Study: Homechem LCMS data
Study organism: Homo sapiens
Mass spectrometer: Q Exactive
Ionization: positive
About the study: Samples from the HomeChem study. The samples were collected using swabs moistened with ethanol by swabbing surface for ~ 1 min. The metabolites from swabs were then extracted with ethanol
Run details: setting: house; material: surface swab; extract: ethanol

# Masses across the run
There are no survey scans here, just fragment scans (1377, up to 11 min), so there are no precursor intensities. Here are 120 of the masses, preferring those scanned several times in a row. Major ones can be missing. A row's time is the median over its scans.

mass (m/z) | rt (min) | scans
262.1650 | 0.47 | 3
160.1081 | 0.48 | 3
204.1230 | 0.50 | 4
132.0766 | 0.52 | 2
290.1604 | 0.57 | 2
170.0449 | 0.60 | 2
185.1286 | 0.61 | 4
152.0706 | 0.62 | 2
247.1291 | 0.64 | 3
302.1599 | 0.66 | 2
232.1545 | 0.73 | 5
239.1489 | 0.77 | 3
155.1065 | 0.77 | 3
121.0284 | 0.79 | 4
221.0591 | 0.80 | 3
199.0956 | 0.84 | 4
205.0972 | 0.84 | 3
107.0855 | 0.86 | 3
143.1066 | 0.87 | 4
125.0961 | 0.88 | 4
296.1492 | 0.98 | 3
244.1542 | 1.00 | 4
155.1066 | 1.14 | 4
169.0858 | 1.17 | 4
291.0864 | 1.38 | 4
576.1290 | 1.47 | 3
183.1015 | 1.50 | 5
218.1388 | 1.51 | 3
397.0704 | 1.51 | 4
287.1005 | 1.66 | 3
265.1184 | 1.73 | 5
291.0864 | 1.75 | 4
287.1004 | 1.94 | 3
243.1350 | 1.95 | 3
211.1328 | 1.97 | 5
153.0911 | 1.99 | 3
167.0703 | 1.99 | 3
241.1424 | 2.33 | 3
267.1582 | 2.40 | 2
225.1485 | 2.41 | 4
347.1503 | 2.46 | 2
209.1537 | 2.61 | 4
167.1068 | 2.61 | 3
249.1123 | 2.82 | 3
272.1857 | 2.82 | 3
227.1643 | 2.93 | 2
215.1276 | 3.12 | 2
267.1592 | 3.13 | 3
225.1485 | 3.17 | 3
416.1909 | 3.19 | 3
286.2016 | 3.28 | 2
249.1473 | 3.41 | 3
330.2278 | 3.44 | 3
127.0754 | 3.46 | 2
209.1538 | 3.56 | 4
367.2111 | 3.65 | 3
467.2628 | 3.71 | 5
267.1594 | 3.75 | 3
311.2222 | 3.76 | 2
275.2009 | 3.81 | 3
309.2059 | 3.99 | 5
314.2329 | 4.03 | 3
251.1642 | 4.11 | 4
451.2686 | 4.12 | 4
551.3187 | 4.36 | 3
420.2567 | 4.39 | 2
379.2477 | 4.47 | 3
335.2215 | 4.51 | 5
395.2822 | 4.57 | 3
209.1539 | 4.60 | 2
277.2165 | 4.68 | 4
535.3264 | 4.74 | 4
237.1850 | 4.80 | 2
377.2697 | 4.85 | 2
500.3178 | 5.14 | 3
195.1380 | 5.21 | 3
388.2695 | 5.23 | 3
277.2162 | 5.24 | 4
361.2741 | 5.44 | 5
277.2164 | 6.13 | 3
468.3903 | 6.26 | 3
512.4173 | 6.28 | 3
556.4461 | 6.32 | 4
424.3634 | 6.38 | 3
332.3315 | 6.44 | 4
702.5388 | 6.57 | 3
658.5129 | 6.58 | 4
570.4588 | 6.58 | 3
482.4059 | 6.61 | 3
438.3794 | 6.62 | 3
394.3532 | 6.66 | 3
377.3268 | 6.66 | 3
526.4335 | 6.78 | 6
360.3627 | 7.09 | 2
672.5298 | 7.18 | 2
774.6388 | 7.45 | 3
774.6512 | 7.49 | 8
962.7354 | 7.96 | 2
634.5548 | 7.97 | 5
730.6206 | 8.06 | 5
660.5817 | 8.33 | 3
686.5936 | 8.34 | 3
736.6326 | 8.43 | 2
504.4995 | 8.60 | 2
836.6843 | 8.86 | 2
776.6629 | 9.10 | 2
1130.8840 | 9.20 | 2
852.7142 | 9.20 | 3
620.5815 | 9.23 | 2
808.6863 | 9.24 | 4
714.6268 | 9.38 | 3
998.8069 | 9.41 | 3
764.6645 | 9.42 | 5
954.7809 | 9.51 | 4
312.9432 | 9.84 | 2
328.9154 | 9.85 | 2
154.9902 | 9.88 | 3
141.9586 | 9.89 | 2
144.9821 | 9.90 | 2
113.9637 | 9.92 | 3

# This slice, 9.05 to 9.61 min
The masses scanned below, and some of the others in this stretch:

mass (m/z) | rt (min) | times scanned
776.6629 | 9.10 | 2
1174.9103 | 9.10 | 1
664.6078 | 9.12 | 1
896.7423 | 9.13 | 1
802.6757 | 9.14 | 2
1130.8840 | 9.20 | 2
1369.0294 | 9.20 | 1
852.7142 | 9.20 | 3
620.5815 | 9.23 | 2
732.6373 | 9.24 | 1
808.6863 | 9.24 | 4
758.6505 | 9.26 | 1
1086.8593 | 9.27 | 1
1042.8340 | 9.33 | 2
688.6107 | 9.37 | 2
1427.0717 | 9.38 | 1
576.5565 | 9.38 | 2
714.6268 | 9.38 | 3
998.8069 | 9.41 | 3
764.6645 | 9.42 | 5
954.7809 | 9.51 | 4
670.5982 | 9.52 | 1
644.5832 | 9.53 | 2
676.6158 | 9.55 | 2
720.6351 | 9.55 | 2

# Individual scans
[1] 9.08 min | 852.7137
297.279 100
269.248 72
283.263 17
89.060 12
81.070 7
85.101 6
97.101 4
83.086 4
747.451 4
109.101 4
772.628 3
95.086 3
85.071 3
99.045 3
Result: Tentative composition C47H98NO11+. This scan alone may not settle the call.
Ranked candidates for C47H94O11 [M+NH4]+:
  CCCCCCCCCCCCCCCC(=O)OCCOCCOCCOCCOCCOCCOCCOCCOCCOCCCCCCCCCCCCC 0.26
  none of these 0.74
Peak formulas, by exact mass:
  81.070: C6H9+
  83.086: C6H11+
  85.101: C6H13+
  97.101: C7H13+
  269.248: C17H33O2+
  283.263: C18H35O2+
  297.279: C19H37O2+

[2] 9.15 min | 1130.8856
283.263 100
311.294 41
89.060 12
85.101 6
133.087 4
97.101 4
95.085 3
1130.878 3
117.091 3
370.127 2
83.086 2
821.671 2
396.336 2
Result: Fragments with one fitting formula: 89.060 C4H9O2+, 85.101 C6H13+.

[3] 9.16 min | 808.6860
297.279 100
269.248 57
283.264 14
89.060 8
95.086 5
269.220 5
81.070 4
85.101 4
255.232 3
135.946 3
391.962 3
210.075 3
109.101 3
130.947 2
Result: Fragments with one fitting formula: 95.086 C7H11+, 89.060 C4H9O2+.

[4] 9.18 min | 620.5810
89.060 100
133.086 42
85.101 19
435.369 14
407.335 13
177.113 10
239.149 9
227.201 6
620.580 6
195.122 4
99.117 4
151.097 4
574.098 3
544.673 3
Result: Ion C36H78NO6+, likely [M+NH4]+ of C36H74O6; structure open. Class: Organooxygen compounds.
Ranked candidates for C36H74O6 [M+NH4]+:
  CCCCCCCCCCCCCCCCCCCCCCCCCCOCCOCCOCCOCCOCCO (in silico) 0.06
  CCCCCCCCCCCCCCOCCOCCOCCOCCOCCOCCCCCCCCCCCC (in silico) 0.06
  none of these 0.88
Peak formulas, by exact mass:
  85.101: C6H13+
  99.117: C7H15+
  151.097: C6H15O4+
  195.122: C8H19O5+
  227.201: C14H27O2+
  239.149: C10H23O6+
  435.369: C24H51O6+
  620.580: C36H78NO6+ precursor

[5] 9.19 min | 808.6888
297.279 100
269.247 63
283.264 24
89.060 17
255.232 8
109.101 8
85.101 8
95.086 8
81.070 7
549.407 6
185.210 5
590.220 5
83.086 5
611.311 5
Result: Fragments with one fitting formula: 109.101 C8H13+, 95.086 C7H11+, 89.060 C4H9O2+, 85.101 C6H13+, 83.086 C6H11+, 81.070 C6H9+.

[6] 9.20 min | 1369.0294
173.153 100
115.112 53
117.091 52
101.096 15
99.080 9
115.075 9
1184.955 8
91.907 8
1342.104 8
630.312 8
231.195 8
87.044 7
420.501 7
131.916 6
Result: Fragments with one fitting formula: 117.091 C6H13O2+, 115.112 C7H15O+, 115.075 C6H11O2+, 101.096 C6H13O+, 99.080 C6H11O+, 87.044 C4H7O2+.

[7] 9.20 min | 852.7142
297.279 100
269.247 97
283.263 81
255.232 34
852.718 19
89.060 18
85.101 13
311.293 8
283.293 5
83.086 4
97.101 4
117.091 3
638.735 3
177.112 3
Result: Ion C47H98NO11+, likely [M+NH4]+ of C47H94O11; structure open. This scan alone may not settle the call.
Ranked candidates for C47H94O11 [M+NH4]+:
  CCCCCCCCCCCCCCCC(=O)OCCOCCOCCOCCOCCOCCOCCOCCOCCOCCCCCCCCCCCCC 0.38
  none of these 0.62
Peak formulas, by exact mass:
  85.101: C6H13+
  255.232: C16H31O2+
  269.247: C17H33O2+
  283.263: C18H35O2+
  297.279: C19H37O2+
  852.718: C47H98NO11+ precursor

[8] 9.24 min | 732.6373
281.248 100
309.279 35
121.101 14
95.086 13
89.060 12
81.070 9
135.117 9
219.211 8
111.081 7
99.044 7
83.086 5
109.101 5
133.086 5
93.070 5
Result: Formula candidates: C42H86NO8+ 0.53. Assuming C42H86NO8+: peaks explained: 309.279 C20H37O2+, 281.248 C18H33O2+, 219.211 C16H27+, 135.117 C10H15+, 121.101 C9H13+, 111.081 C7H11O+, 109.101 C8H13+, 99.044 C5H7O2+, 95.086 C7H11+, 93.070 C7H9+, 83.086 C6H11+, 81.070 C6H9+.

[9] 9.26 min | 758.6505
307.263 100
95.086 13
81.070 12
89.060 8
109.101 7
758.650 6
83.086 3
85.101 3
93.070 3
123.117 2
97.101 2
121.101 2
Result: C44H88NO8+ fits the precursor's mass; [M+H]+ of C44H87NO8. Structure not assigned.
Peak formulas, by exact mass:
  81.070: C6H9+
  95.086: C7H11+
  109.101: C8H13+
  307.263: C20H35O2+
  758.650: C44H88NO8+ precursor

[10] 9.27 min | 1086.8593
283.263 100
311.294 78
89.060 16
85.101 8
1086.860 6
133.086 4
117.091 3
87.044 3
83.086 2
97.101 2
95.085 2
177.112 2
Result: Fragments with one fitting formula: 89.060 C4H9O2+, 85.101 C6H13+.

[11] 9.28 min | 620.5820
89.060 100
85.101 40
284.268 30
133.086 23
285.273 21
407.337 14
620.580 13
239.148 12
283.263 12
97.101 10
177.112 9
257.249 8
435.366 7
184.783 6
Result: Ion C36H78NO6+, likely [M+NH4]+ of C36H74O6; structure open. Class: Organooxygen compounds.
Ranked candidates for C36H74O6 [M+NH4]+:
  CCCCCCCCCCCCCCCCCCCCCCCCCCOCCOCCOCCOCCOCCO (in silico) 0.06
  CCCCCCCCCCCCCCOCCOCCOCCOCCOCCOCCCCCCCCCCCC (in silico) 0.06
  none of these 0.88
Peak formulas, by exact mass:
  85.101: C6H13+
  97.101: C7H13+
  283.263: C18H35O2+
  407.337: C22H47O6+
  620.580: C36H78NO6+ precursor

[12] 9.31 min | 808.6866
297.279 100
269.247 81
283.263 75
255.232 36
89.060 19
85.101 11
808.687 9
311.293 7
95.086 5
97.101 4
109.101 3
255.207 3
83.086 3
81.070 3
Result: Fragments with one fitting formula: 89.060 C4H9O2+, 85.101 C6H13+.

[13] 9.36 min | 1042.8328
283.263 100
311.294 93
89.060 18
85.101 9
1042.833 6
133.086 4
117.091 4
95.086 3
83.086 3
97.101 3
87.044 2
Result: Fragments with one fitting formula: 89.060 C4H9O2+, 85.101 C6H13+.

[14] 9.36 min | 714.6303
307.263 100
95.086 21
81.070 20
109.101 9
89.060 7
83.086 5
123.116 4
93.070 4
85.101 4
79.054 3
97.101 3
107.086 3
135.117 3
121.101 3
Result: Formula candidates: C46H85NO2P+ 0.12. Fragments with one fitting formula: 109.101 C8H13+, 95.086 C7H11+, 89.060 C4H9O2+, 81.070 C6H9+.

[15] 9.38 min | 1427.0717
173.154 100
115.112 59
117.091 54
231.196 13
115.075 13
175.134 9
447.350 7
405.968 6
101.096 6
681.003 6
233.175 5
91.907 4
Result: Fragments with one fitting formula: 173.154 C10H21O2+, 117.091 C6H13O2+, 115.112 C7H15O+, 115.075 C6H11O2+, 101.096 C6H13O+.

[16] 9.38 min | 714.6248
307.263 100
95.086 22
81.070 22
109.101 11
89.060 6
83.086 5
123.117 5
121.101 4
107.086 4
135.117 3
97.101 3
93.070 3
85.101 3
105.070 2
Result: Precursor ion composition C42H84NO7+; no structure assigned.
Peak formulas, by exact mass:
  81.070: C6H9+
  83.086: C6H11+
  95.086: C7H11+
  109.101: C8H13+
  121.101: C9H13+
  123.117: C9H15+
  307.263: C20H35O2+

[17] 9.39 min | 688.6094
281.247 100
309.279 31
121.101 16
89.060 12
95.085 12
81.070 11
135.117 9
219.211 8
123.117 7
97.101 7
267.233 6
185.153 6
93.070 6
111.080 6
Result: Formula candidates: C40H82NO7+ 0.88. Assuming C40H82NO7+: fragment formulas: 309.279 C20H37O2+, 281.247 C18H33O2+, 267.233 C17H31O2+, 219.211 C16H27+, 185.153 C11H21O2+, 135.117 C10H15+, 123.117 C9H15+, 121.101 C9H13+, 111.080 C7H11O+, 97.101 C7H13+, 95.085 C7H11+, 93.070 C7H9+, 81.070 C6H9+.

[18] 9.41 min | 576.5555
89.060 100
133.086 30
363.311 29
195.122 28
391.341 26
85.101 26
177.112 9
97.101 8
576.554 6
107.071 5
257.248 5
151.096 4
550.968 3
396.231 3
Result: Ion C34H74NO5+, likely [M+NH4]+ of C34H70O5; structure open.
Ranked candidates for C34H70O5 [M+NH4]+:
  CCCCCCCCCCCCCCCCCCCCCCCCCCOCCOCCOCCOCCO (in silico) 0.17
  CCCCCCCCCCCCCOCCOCCOCCOCCOCCCCCCCCCCCCC 0.07
  none of these 0.76
Peak formulas, by exact mass:
  85.101: C6H13+
  97.101: C7H13+
  107.071: C4H11O3+
  151.096: C6H15O4+
  195.122: C8H19O5+
  257.248: C16H33O2+
  363.311: C20H43O5+
  391.341: C22H47O5+
  576.554: C34H74NO5+ precursor

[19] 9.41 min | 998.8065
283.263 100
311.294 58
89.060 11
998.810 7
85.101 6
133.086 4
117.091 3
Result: Fragments with one fitting formula: 89.060 C4H9O2+, 85.101 C6H13+.

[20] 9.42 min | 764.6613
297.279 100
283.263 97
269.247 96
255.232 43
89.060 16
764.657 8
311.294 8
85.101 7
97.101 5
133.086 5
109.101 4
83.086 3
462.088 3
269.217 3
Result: Fragments with one fitting formula: 89.060 C4H9O2+, 85.101 C6H13+.

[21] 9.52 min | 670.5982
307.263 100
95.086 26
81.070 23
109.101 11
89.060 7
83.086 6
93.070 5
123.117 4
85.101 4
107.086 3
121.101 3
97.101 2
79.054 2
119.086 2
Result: Tentative composition C40H80NO6+.
Peak formulas, by exact mass:
  81.070: C6H9+
  83.086: C6H11+
  93.070: C7H9+
  95.086: C7H11+
  109.101: C8H13+
  123.117: C9H15+
  307.263: C20H35O2+

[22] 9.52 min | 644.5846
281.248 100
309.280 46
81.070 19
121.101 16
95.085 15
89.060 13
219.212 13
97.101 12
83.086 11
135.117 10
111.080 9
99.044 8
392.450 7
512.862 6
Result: Fragments with one fitting formula: 135.117 C10H15+, 121.101 C9H13+, 111.080 C7H11O+, 99.044 C5H7O2+, 97.101 C7H13+, 95.085 C7H11+, 89.060 C4H9O2+, 83.086 C6H11+, 81.070 C6H9+.

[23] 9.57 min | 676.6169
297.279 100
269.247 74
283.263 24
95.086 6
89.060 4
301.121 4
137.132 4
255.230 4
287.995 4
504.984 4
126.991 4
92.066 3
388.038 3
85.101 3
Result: Formula candidates: C43H83NO2P+ 0.10. Fragments with one fitting formula: 95.086 C7H11+.

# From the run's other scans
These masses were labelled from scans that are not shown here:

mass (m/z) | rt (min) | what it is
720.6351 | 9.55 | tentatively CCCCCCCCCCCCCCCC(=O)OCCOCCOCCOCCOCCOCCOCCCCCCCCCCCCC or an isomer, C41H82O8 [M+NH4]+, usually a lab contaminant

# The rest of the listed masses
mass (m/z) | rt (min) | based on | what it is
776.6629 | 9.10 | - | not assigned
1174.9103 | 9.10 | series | probably an ethoxylated polymer, one of a series with steps of C2H4O
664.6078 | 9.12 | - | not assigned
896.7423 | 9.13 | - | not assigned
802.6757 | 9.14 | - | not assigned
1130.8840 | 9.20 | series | probably an ethoxylated polymer, one of a series with steps of C2H4O
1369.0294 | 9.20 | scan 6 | not assigned
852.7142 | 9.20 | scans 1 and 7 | probably C47H94O11 [M+NH4]+
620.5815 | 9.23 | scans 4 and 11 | probably C36H74O6 [M+NH4]+
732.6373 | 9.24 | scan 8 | not assigned
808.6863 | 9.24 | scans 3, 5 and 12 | not assigned
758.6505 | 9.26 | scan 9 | probably C44H87NO8 [M+H]+
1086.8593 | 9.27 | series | probably an ethoxylated polymer, one of a series with steps of C2H4O
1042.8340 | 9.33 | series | probably an ethoxylated polymer, one of a series with steps of C2H4O
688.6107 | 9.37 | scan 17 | not assigned
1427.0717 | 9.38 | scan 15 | not assigned
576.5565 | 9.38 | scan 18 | probably C34H70O5 [M+NH4]+
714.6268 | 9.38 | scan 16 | C42H84NO7+
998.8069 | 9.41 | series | probably an ethoxylated polymer, one of a series with steps of C2H4O
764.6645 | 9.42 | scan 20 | not assigned
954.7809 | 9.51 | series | probably an ethoxylated polymer, one of a series with steps of C2H4O
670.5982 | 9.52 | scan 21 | tentatively C40H80NO6+
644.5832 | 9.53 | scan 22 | not assigned
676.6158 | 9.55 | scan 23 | not assigned